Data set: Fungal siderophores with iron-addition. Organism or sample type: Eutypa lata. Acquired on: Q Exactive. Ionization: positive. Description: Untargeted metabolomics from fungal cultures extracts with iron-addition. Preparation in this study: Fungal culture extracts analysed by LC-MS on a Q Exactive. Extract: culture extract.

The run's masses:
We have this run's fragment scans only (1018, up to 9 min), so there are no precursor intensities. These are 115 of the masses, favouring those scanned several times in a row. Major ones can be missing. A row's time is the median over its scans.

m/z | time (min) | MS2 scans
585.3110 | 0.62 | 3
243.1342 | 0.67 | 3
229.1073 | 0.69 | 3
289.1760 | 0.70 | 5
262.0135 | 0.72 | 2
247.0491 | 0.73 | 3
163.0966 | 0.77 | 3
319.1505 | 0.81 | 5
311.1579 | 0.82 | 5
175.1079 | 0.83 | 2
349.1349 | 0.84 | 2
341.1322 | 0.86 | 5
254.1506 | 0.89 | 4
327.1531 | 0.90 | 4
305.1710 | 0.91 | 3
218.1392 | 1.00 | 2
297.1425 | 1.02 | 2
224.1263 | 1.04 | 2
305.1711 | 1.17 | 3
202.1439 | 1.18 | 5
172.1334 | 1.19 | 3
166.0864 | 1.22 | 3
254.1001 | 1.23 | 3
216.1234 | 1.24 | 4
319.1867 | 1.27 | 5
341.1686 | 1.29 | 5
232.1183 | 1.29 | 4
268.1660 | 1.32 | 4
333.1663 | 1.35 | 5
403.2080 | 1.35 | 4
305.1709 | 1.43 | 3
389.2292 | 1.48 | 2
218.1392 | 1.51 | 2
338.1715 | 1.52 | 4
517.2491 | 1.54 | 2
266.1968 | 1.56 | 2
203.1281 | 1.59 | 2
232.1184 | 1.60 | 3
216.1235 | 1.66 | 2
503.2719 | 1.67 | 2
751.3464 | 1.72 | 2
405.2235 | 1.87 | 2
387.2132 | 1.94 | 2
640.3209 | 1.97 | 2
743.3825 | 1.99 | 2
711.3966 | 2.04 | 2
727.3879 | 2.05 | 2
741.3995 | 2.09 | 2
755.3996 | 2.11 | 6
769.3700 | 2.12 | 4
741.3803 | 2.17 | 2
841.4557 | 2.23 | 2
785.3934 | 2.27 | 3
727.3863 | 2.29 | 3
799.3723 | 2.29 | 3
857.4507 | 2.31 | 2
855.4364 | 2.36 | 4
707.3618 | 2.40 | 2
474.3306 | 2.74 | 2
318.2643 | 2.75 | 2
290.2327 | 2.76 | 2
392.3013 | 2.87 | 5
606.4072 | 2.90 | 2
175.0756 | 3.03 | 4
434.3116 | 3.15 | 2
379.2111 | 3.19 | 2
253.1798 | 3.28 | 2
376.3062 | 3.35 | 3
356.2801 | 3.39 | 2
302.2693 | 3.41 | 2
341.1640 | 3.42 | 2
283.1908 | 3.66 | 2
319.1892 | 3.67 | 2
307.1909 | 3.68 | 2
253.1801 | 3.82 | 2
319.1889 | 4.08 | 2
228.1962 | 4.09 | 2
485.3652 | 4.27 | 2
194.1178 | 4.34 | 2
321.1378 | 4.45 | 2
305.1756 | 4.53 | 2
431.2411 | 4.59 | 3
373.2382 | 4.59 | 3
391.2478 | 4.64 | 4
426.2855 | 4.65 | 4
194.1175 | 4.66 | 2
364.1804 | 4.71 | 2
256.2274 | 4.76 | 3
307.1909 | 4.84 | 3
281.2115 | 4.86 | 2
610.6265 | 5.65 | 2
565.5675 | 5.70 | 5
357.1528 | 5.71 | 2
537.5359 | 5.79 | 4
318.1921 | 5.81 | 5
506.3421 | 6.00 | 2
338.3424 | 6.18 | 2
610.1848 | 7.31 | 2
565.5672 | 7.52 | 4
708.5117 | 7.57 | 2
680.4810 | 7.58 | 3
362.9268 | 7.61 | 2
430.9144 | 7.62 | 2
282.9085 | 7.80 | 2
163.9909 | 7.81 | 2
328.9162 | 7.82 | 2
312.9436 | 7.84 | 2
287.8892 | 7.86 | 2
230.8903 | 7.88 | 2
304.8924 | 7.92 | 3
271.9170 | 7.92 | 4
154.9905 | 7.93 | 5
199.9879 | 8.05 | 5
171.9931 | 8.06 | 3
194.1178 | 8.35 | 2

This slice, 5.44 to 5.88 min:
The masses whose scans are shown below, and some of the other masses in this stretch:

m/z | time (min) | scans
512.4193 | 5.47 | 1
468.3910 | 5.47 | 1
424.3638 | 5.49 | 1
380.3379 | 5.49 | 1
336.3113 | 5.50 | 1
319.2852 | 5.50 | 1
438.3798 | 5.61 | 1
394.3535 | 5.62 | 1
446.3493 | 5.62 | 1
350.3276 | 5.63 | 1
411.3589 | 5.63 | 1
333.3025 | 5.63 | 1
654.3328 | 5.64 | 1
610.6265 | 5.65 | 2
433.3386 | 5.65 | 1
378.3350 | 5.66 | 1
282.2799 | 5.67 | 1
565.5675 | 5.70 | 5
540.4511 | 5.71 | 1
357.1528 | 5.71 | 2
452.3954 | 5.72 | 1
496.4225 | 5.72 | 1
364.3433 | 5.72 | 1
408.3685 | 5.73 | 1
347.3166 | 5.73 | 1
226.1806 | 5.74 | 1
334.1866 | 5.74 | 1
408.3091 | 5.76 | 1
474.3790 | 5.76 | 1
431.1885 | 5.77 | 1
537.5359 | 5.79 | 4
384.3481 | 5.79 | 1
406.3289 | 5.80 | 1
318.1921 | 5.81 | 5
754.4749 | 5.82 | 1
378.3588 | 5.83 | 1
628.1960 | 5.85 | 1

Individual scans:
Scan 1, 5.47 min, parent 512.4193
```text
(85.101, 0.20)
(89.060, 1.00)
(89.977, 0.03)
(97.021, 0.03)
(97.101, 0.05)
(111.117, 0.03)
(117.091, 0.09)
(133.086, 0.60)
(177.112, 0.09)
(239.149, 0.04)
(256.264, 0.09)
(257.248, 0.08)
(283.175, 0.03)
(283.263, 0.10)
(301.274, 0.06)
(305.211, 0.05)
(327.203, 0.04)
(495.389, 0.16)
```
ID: [M+NH4]+ of C26H54O8; a weak lead is Dodecylheptaglycol, CCCCCCCCCCCCOCCOCCOCCOCCOCCOCCOCCO or something close to it. Estimated probability 0.69. Likely class: Organooxygen compounds.
Fragment ions:
- 495.389 = C26H55O8+ (NH3 lost)
- 327.203 = C14H31O8+ (C12H27N lost)
- 257.248 = C16H33O2+
- 256.264 = C16H34NO+
- 177.112 = C8H17O4+
- 133.086 = C6H13O3+
- 117.091 = C6H13O2+
- 97.101 = C7H13+
- 89.060 = C4H9O2+
- 85.101 = C6H13+

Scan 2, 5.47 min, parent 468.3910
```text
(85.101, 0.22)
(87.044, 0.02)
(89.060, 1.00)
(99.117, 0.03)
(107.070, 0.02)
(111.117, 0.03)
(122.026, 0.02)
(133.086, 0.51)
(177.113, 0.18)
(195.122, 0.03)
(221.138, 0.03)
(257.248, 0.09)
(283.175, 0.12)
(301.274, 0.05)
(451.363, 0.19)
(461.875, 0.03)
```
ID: Likely formula C24H50O7 ([M+NH4]+, ion C24H54NO7+). Estimated probability 0.82.
Fragment ions:
- 451.363 = C24H51O7+ (NH3 lost)
- 283.175 = C12H27O7+ (C12H27N lost)
- 257.248 = C16H33O2+
- 85.101 = C6H13+
Candidates for C24H50O7 [M+NH4]+, with the chance of each:
- Hexaethylene glycol monododecyl ether, CCCCCCCCCCCCOCCOCCOCCOCCOCCOCCO (0.38)
- CCCCCCCCCCC(C)OCCOCCOCCOCCOCCOCCO (in silico) (0.05)
- something else (0.57)

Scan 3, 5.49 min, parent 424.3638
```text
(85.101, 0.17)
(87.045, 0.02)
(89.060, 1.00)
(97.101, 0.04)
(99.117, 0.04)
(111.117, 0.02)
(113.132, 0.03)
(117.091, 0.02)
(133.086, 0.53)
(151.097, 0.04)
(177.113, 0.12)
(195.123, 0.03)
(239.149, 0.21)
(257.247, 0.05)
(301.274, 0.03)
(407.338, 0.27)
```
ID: [M+NH4]+ of C22H46O6; probably Laureth-5, CCCCCCCCCCCCOCCOCCOCCOCCOCCO or a near isomer. Estimated probability 0.82. Likely class: Organooxygen compounds.
Fragment ions:
- 407.338 = C22H47O6+ (NH3 lost)
- 239.149 = C10H23O6+ (C12H27N lost)
- 85.101 = C6H13+

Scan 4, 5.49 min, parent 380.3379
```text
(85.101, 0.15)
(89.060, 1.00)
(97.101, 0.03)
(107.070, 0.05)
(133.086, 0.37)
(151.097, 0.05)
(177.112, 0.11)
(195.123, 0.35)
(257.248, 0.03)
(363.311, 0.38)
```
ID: [M+NH4]+ of C20H42O5; probably 3,6,9,12-Tetraoxatetracosan-1-ol, CCCCCCCCCCCCOCCOCCOCCOCCO or a near isomer. Estimated probability 0.83.
Fragment ions:
- 363.311 = C20H43O5+ (NH3 lost)
- 195.123 = C8H19O5+ (C12H27N lost)
- 151.097 = C6H15O4+
- 107.070 = C4H11O3+
- 85.101 = C6H13+

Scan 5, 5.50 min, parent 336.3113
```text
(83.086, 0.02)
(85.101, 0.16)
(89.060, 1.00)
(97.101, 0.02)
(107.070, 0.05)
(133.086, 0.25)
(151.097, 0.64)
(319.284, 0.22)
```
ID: [M+NH4]+ of C18H38O4; probably Triethylene Glycol Monododecyl Ether, CCCCCCCCCCCCOCCOCCOCCO or a near isomer. Estimated probability 0.72.
Fragment ions:
- 319.284 = C18H39O4+ (NH3 lost)
- 151.097 = C6H15O4+ (C12H27N lost)
- 107.070 = C4H11O3+
- 85.101 = C6H13+

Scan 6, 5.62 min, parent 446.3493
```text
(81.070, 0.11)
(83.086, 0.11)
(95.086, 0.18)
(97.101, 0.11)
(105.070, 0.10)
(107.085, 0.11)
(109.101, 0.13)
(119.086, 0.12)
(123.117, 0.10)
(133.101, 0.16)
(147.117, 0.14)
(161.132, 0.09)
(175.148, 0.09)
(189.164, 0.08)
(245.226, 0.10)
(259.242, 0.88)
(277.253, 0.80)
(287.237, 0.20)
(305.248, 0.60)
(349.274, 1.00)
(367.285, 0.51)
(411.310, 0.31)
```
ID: Low-mass fragments fit 161.132 C12H17+, 147.117 C11H15+, 133.101 C10H13+, 123.117 C9H15+, 119.086 C9H11+, 109.101 C8H13+, 107.085 C8H11+, 105.070 C8H9+, 97.101 C7H13+, 95.086 C7H11+, 83.086 C6H11+, 81.070 C6H9+.

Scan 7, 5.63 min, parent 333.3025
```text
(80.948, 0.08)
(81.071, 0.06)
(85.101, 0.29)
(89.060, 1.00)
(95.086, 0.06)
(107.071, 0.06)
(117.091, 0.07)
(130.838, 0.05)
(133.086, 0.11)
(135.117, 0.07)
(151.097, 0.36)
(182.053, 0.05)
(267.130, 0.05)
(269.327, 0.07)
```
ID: Low-mass fragments fit 133.086 C6H13O3+, 117.091 C6H13O2+, 107.071 C4H11O3+, 95.086 C7H11+, 89.060 C4H9O2+, 85.101 C6H13+, 81.071 C6H9+.

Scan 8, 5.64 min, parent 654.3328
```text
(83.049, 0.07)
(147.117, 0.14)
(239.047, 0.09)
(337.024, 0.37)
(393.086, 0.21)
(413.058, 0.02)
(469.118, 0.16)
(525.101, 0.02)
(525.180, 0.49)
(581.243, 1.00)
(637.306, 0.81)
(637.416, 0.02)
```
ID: [M+NH4]+ of C33H50O8P2; best candidate, uncertain: CC(C)(C)c1ccc(OP2(=O)OCC3(CO2)COP(=O)(Oc2ccc(C(C)(C)C)cc2C(C)(C)C)OC3)c(C(C)(C)C)c1. Estimated probability 0.66.
Fragment ions:
- 637.306 = C33H51O8P2+ (NH3 lost)
- 581.243 = C29H43O8P2+ (C4H11N lost)
- 525.180 = C25H35O8P2+ (C8H19N lost)
- 469.118 = C21H27O8P2+ (C12H27N lost)
- 393.086 = C15H23O8P2+
- 337.024 = C11H15O8P2+
- 239.047 = C11H12O4P+
- 147.117 = C11H15+
- 83.049 = C5H7O+
Candidates for C33H50O8P2 [M+NH4]+, with the chance of each:
- CC(C)(C)c1ccc(OP2(=O)OCC3(CO2)COP(=O)(Oc2ccc(C(C)(C)C)cc2C(C)(C)C)OC3)c(C(C)(C)C)c1 (0.66)
- something else (0.34)

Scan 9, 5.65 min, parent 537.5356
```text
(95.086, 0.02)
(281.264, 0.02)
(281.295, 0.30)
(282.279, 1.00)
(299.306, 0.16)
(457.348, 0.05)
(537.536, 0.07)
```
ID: [M+H]+ of C34H68N2O2; probably N-[2-(hexadecanoylamino)ethyl]hexadecanamide, CCCCCCCCCCCCCCCC(=O)NCCNC(=O)CCCCCCCCCCCCCCC or a near isomer. Estimated probability 0.72.
Fragment ions:
- 537.536 = C34H69N2O2+ precursor
- 299.306 = C18H39N2O+
- 282.279 = C18H36NO+
- 281.295 = C18H37N2+

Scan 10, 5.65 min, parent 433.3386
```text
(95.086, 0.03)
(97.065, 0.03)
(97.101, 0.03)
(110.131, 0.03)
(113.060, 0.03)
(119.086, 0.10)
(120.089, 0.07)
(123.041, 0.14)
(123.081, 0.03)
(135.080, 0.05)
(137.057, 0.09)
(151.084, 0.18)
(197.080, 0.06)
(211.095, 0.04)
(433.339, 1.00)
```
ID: Low-mass fragments fit 135.080 C9H11O+, 123.081 C8H11O+, 119.086 C9H11+, 113.060 C6H9O2+, 97.101 C7H13+, 97.065 C6H9O+, 95.086 C7H11+.

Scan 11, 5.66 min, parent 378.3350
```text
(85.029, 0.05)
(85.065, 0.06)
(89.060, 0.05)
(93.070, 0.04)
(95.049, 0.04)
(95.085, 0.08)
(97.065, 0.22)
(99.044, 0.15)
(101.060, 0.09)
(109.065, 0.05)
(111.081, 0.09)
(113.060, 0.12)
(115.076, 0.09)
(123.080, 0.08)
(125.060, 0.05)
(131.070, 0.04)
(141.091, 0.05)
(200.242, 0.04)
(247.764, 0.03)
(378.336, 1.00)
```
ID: Likely formula C22H45NO2 ([M+Na]+, ion C22H45NNaO2+). This ion alone may not settle the call. Estimated probability 0.73.
Fragment ions:
- 378.336 = C22H45NNaO2+ precursor
- 141.091 = C8H13O2+
- 123.080 = C8H11O+
- 115.076 = C6H11O2+
- 113.060 = C6H9O2+
- 111.081 = C7H11O+
- 109.065 = C7H9O+
- 101.060 = C5H9O2+
- 99.044 = C5H7O2+
- 97.065 = C6H9O+
- 95.085 = C7H11+
- 95.049 = C6H7O+
- 93.070 = C7H9+
- 85.065 = C5H9O+
- 85.029 = C4H5O2+

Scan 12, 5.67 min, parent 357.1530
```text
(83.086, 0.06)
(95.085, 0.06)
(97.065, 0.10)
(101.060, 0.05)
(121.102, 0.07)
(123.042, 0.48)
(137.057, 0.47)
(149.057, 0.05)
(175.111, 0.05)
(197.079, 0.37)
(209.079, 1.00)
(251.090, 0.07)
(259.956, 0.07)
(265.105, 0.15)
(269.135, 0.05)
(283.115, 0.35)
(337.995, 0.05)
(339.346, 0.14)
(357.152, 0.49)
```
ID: Likely formula C15H26O8 ([M+Na]+, ion C15H26NaO8+). Estimated probability 0.83.
Fragment ions:
- 357.152 = C15H26NaO8+ precursor
- 283.115 = C12H20NaO6+ (C3H6O2 lost)
- 265.105 = C12H18NaO5+ (C3H8O3 lost)
- 209.079 = C9H14NaO4+ (C6H12O4 lost)
- 197.079 = C8H14NaO4+ (C7H12O4 lost)
- 149.057 = C7H10NaO2+
- 137.057 = C6H10NaO2+
- 123.042 = C5H8NaO2+
- 121.102 = C9H13+
- 101.060 = C5H9O2+
- 97.065 = C6H9O+
- 95.085 = C7H11+
- 83.086 = C6H11+

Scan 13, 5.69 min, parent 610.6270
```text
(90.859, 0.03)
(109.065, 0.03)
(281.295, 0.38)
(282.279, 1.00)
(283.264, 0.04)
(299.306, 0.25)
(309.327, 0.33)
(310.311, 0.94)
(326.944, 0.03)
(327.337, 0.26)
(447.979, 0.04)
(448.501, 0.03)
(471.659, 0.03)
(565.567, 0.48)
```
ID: Precursor loses C2H7N to 565.567. Ranked ion formulas (unconfirmed): C38H80N3O2+ 0.18.

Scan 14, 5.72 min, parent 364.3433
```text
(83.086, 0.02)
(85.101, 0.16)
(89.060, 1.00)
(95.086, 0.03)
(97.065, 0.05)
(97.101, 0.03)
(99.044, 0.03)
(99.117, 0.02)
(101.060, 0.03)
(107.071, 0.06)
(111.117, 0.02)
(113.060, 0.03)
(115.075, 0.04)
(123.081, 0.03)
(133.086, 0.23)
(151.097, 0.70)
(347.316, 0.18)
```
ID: [M+NH4]+ of C20H42O4; a weak lead is 2-[2-(2-tetradecoxyethoxy)ethoxy]ethanol, CCCCCCCCCCCCCCOCCOCCOCCO or something close to it. Estimated probability 0.61.
Fragment ions:
- 347.316 = C20H43O4+ (NH3 lost)
- 151.097 = C6H15O4+
- 115.075 = C6H11O2+
- 107.071 = C4H11O3+
- 97.065 = C6H9O+
- 85.101 = C6H13+

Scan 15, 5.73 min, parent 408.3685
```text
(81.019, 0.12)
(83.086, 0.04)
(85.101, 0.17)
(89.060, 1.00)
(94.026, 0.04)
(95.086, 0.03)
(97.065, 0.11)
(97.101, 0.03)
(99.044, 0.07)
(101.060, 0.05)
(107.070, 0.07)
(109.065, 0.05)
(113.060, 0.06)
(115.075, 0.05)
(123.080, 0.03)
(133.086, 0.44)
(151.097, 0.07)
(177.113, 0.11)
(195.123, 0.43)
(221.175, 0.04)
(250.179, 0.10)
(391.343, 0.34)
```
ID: [M+NH4]+ of C22H46O5; a weak lead is 2-[2-[2-(2-tetradecoxyethoxy)ethoxy]ethoxy]ethanol, CCCCCCCCCCCCCCOCCOCCOCCOCCO or something close to it. Estimated probability 0.66. Likely class: Organooxygen compounds.
Fragment ions:
- 391.343 = C22H47O5+ (NH3 lost)
- 195.123 = C8H19O5+
- 151.097 = C6H15O4+
- 115.075 = C6H11O2+
- 113.060 = C6H9O2+
- 109.065 = C7H9O+
- 107.070 = C4H11O3+
- 101.060 = C5H9O2+
- 99.044 = C5H7O2+
- 97.065 = C6H9O+
- 85.101 = C6H13+

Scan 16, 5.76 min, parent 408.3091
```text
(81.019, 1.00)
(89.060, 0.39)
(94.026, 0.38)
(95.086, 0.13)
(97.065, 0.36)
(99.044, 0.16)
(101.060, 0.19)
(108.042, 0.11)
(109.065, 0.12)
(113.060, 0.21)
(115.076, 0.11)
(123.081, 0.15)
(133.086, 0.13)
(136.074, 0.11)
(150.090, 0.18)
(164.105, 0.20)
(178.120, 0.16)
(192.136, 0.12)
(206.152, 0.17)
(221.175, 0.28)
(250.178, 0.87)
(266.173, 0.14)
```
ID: Ion formula probably C22H43NNaO4+. Estimated probability 0.59.
Fragment ions:
- 266.173 = C13H25NNaO3+ (C9H18O lost)
- 250.178 = C13H25NNaO2+ (C9H18O2 lost)
- 221.175 = C11H25O4+ (C11H18NNa lost)
- 206.152 = C11H21NNaO+
- 192.136 = C10H19NNaO+
- 178.120 = C9H17NNaO+
- 164.105 = C8H15NNaO+
- 150.090 = C7H13NNaO+
- 136.074 = C6H11NNaO+
- 123.081 = C8H11O+
- 115.076 = C6H11O2+
- 113.060 = C6H9O2+
- 109.065 = C7H9O+
- 108.042 = C4H7NNaO+
- 101.060 = C5H9O2+
- 99.044 = C5H7O2+
- 97.065 = C6H9O+
- 95.086 = C7H11+
- 94.026 = C3H5NNaO+

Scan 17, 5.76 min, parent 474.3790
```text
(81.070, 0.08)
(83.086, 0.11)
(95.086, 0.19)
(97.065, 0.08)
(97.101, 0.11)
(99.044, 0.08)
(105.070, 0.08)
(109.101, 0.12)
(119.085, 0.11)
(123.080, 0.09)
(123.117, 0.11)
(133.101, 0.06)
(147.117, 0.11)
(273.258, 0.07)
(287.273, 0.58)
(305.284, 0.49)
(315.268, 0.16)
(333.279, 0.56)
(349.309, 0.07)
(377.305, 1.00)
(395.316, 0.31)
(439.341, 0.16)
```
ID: Ion formula probably C26H52NO6+. Estimated probability 0.55.
Fragment ions:
- 439.341 = C26H47O5+ (H2O + NH3 lost)
- 395.316 = C24H43O4+
- 377.305 = C24H41O3+
- 349.309 = C23H41O2+
- 147.117 = C11H15+
- 133.101 = C10H13+
- 123.117 = C9H15+
- 123.080 = C8H11O+
- 119.085 = C9H11+
- 109.101 = C8H13+
- 105.070 = C8H9+
- 99.044 = C5H7O2+
- 97.101 = C7H13+
- 97.065 = C6H9O+
- 95.086 = C7H11+
- 83.086 = C6H11+
- 81.070 = C6H9+

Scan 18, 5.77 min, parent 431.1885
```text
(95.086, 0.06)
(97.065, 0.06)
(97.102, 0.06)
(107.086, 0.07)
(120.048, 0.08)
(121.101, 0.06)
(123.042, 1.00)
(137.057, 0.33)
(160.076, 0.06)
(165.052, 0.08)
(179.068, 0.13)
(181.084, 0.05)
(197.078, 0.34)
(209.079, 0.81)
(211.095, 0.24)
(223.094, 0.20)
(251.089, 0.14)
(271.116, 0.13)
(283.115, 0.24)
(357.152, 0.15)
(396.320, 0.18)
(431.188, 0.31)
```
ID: Low-mass fragments fit 121.101 C9H13+, 107.086 C8H11+, 97.102 C7H13+, 97.065 C6H9O+, 95.086 C7H11+. Ranked ion formulas (unconfirmed): C18H32NaO10+ 0.12.

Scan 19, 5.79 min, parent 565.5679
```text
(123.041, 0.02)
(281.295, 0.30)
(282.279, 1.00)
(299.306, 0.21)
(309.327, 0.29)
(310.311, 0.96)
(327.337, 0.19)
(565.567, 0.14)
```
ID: [M+H]+ of C36H72N2O2; a weak lead is N-[2-(hexadecanoylamino)ethyl]octadecanamide, CCCCCCCCCCCCCCCCCC(=O)NCCNC(=O)CCCCCCCCCCCCCCC or something close to it. Estimated probability 0.52.
Fragment ions:
- 565.567 = C36H73N2O2+ precursor
- 327.337 = C20H43N2O+
- 310.311 = C20H40NO+
- 309.327 = C20H41N2+
- 299.306 = C18H39N2O+
- 282.279 = C18H36NO+
- 281.295 = C18H37N2+
Candidates for C36H72N2O2 [M+H]+, with the chance of each:
- N-[2-(hexadecanoylamino)ethyl]octadecanamide, CCCCCCCCCCCCCCCCCC(=O)NCCNC(=O)CCCCCCCCCCCCCCC (0.43)
- something else (0.57)

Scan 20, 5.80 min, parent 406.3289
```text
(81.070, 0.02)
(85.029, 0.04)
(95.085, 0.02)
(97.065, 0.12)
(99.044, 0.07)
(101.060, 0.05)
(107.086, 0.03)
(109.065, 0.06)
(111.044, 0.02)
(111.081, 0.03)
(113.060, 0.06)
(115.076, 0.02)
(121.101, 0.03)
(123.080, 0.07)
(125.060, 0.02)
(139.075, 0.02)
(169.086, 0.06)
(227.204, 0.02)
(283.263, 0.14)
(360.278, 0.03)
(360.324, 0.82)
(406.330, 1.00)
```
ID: Precursor loses CH2O2 to 360.324. Low-mass fragments fit 123.080 C8H11O+, 113.060 C6H9O2+, 109.065 C7H9O+, 101.060 C5H9O2+, 99.044 C5H7O2+, 97.065 C6H9O+.

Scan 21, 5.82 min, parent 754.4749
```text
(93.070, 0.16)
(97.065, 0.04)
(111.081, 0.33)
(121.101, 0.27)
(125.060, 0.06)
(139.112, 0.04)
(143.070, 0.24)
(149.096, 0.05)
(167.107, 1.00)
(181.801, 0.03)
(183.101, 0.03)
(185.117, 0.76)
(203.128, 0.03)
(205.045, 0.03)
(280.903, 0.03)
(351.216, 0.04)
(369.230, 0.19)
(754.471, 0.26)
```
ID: Likely Nonactin, CC1CC2CCC(O2)C(C)C(=O)OC(C)CC2CCC(O2)C(C)C(=O)OC(C)CC2CCC(O2)C(C)C(=O)OC(C)CC2CCC(O2)C(C)C(=O)O1 (C40H64O12, [M+NH4]+). Estimated probability 0.76. Likely class: Macrolides and analogues.
Fragment ions:
- 754.471 = C40H68NO12+ precursor
- 369.230 = C23H31NO3+•
- 185.117 = C10H17O3+
- 167.107 = C10H15O2+
- 149.096 = C10H13O+
- 143.070 = C7H11O3+
- 125.060 = C7H9O2+
- 121.101 = C9H13+
- 111.081 = C7H11O+
- 93.070 = C7H9+
Candidates for C40H64O12 [M+NH4]+, with the chance of each:
- Nonactin, CC1CC2CCC(O2)C(C)C(=O)OC(C)CC2CCC(O2)C(C)C(=O)OC(C)CC2CCC(O2)C(C)C(=O)OC(C)CC2CCC(O2)C(C)C(=O)O1 (0.76)
- something else (0.24)

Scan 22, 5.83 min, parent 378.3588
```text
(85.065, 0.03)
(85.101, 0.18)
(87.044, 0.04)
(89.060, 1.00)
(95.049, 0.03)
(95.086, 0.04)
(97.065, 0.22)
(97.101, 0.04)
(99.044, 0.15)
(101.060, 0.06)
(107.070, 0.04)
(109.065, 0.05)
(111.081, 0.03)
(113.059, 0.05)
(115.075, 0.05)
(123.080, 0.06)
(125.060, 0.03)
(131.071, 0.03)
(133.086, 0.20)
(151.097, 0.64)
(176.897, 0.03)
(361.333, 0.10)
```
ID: [M+NH4]+ of C21H44O4; a weak lead is 2-[2-(2-pentadecoxyethoxy)ethoxy]ethanol, CCCCCCCCCCCCCCCOCCOCCOCCO or something close to it. Estimated probability 0.52. Likely class: Organooxygen compounds.
Fragment ions:
- 151.097 = C6H15O4+
- 123.080 = C8H11O+
- 115.075 = C6H11O2+
- 113.059 = C6H9O2+
- 109.065 = C7H9O+
- 107.070 = C4H11O3+
- 101.060 = C5H9O2+
- 99.044 = C5H7O2+
- 97.065 = C6H9O+
- 95.086 = C7H11+
- 85.101 = C6H13+
Candidates for C21H44O4 [M+NH4]+, with the chance of each:
- 2-[2-(2-pentadecoxyethoxy)ethoxy]ethanol, CCCCCCCCCCCCCCCOCCOCCOCCO (0.16)
- something else (0.84)

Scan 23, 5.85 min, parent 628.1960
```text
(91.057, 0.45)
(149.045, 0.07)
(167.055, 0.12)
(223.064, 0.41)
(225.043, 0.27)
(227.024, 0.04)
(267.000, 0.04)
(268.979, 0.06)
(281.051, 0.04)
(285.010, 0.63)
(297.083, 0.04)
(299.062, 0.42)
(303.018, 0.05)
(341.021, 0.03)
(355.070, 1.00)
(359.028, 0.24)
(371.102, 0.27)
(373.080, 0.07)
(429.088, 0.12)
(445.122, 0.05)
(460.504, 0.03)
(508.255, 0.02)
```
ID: Reads as siloxane background ion. Estimated probability 0.95.

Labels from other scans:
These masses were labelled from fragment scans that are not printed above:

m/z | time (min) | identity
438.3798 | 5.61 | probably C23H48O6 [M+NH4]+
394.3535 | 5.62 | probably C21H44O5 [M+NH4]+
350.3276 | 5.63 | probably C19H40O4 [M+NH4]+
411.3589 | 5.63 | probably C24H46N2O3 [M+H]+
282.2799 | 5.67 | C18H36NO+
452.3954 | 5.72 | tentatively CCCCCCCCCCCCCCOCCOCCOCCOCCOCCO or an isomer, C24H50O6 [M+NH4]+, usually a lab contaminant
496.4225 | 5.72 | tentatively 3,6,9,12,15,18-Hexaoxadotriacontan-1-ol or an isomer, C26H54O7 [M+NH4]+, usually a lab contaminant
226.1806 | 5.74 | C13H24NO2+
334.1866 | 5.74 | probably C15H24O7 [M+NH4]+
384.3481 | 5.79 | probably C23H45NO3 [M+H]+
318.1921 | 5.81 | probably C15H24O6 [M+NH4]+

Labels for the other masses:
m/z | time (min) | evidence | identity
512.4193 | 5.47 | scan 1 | tentatively Dodecylheptaglycol or an isomer, C26H54O8 [M+NH4]+, usually a lab contaminant
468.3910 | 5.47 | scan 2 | probably C24H50O7 [M+NH4]+
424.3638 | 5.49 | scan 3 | likely Laureth-5 or an isomer, C22H46O6 [M+NH4]+, usually a lab contaminant
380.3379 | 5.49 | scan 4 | likely 3,6,9,12-Tetraoxatetracosan-1-ol or an isomer, C20H42O5 [M+NH4]+, usually a lab contaminant
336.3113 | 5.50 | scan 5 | likely Triethylene Glycol Monododecyl Ether or an isomer, C18H38O4 [M+NH4]+, usually a lab contaminant
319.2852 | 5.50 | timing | probably [M+H]+ of the molecule that gives 336.3113 (likely Triethylene Glycol Monododecyl Ether or an isomer), usually a lab contaminant
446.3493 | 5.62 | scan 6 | not assigned
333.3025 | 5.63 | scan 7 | not assigned
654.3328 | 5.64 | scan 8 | tentatively CC(C)(C)c1ccc(OP2(=O)OCC3(CO2)COP(=O)(Oc2ccc(C(C)(C)C)cc2C(C)(C)C)OC3)c(C(C)(C)C)c1, C33H50O8P2 [M+NH4]+, usually a lab contaminant
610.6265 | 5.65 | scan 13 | not assigned
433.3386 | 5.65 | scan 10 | not assigned
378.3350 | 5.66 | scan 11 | probably C22H45NO2 [M+Na]+
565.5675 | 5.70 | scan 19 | tentatively N-[2-(hexadecanoylamino)ethyl]octadecanamide or an isomer, C36H72N2O2 [M+H]+, usually a lab contaminant
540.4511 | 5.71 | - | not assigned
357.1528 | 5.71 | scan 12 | probably C15H26O8 [M+Na]+
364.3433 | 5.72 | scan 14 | tentatively 2-[2-(2-tetradecoxyethoxy)ethoxy]ethanol or an isomer, C20H42O4 [M+NH4]+, usually a lab contaminant
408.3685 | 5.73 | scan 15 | tentatively 2-[2-[2-(2-tetradecoxyethoxy)ethoxy]ethoxy]ethanol or an isomer, C22H46O5 [M+NH4]+, usually a lab contaminant
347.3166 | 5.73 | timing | probably [M+H]+ of the molecule that gives 364.3433 (tentatively 2-[2-(2-tetradecoxyethoxy)ethoxy]ethanol or an isomer), usually a lab contaminant
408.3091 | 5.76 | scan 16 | tentatively C22H43NNaO4+
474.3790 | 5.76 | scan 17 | tentatively C26H52NO6+
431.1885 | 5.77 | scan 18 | not assigned
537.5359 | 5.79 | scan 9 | likely N-[2-(hexadecanoylamino)ethyl]hexadecanamide or an isomer, C34H68N2O2 [M+H]+, usually a lab contaminant
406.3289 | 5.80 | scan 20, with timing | probably [M+Na]+ of the molecule that gives 384.3481 (C23H45NO3)
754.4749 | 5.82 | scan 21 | likely Nonactin, C40H64O12 [M+NH4]+
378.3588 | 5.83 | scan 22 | tentatively 2-[2-(2-pentadecoxyethoxy)ethoxy]ethanol or an isomer, C21H44O4 [M+NH4]+, usually a lab contaminant
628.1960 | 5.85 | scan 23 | probably a siloxane background ion

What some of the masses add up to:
- At 5.50 min, 2 masses probably come from one molecule, likely Triethylene Glycol Monododecyl Ether or an isomer (C18H38O4), usually a lab contaminant: 336.3113 [M+NH4]+ and 319.2852 [M+H]+.
- At 5.72 min, 2 masses probably come from one molecule, tentatively 2-[2-(2-tetradecoxyethoxy)ethoxy]ethanol or an isomer (C20H42O4), usually a lab contaminant: 364.3433 [M+NH4]+ and 347.3166 [M+H]+.
- At 5.79 min, 2 masses probably come from one molecule, C23H45NO3: 384.3481 [M+H]+ and 406.3289 [M+Na]+.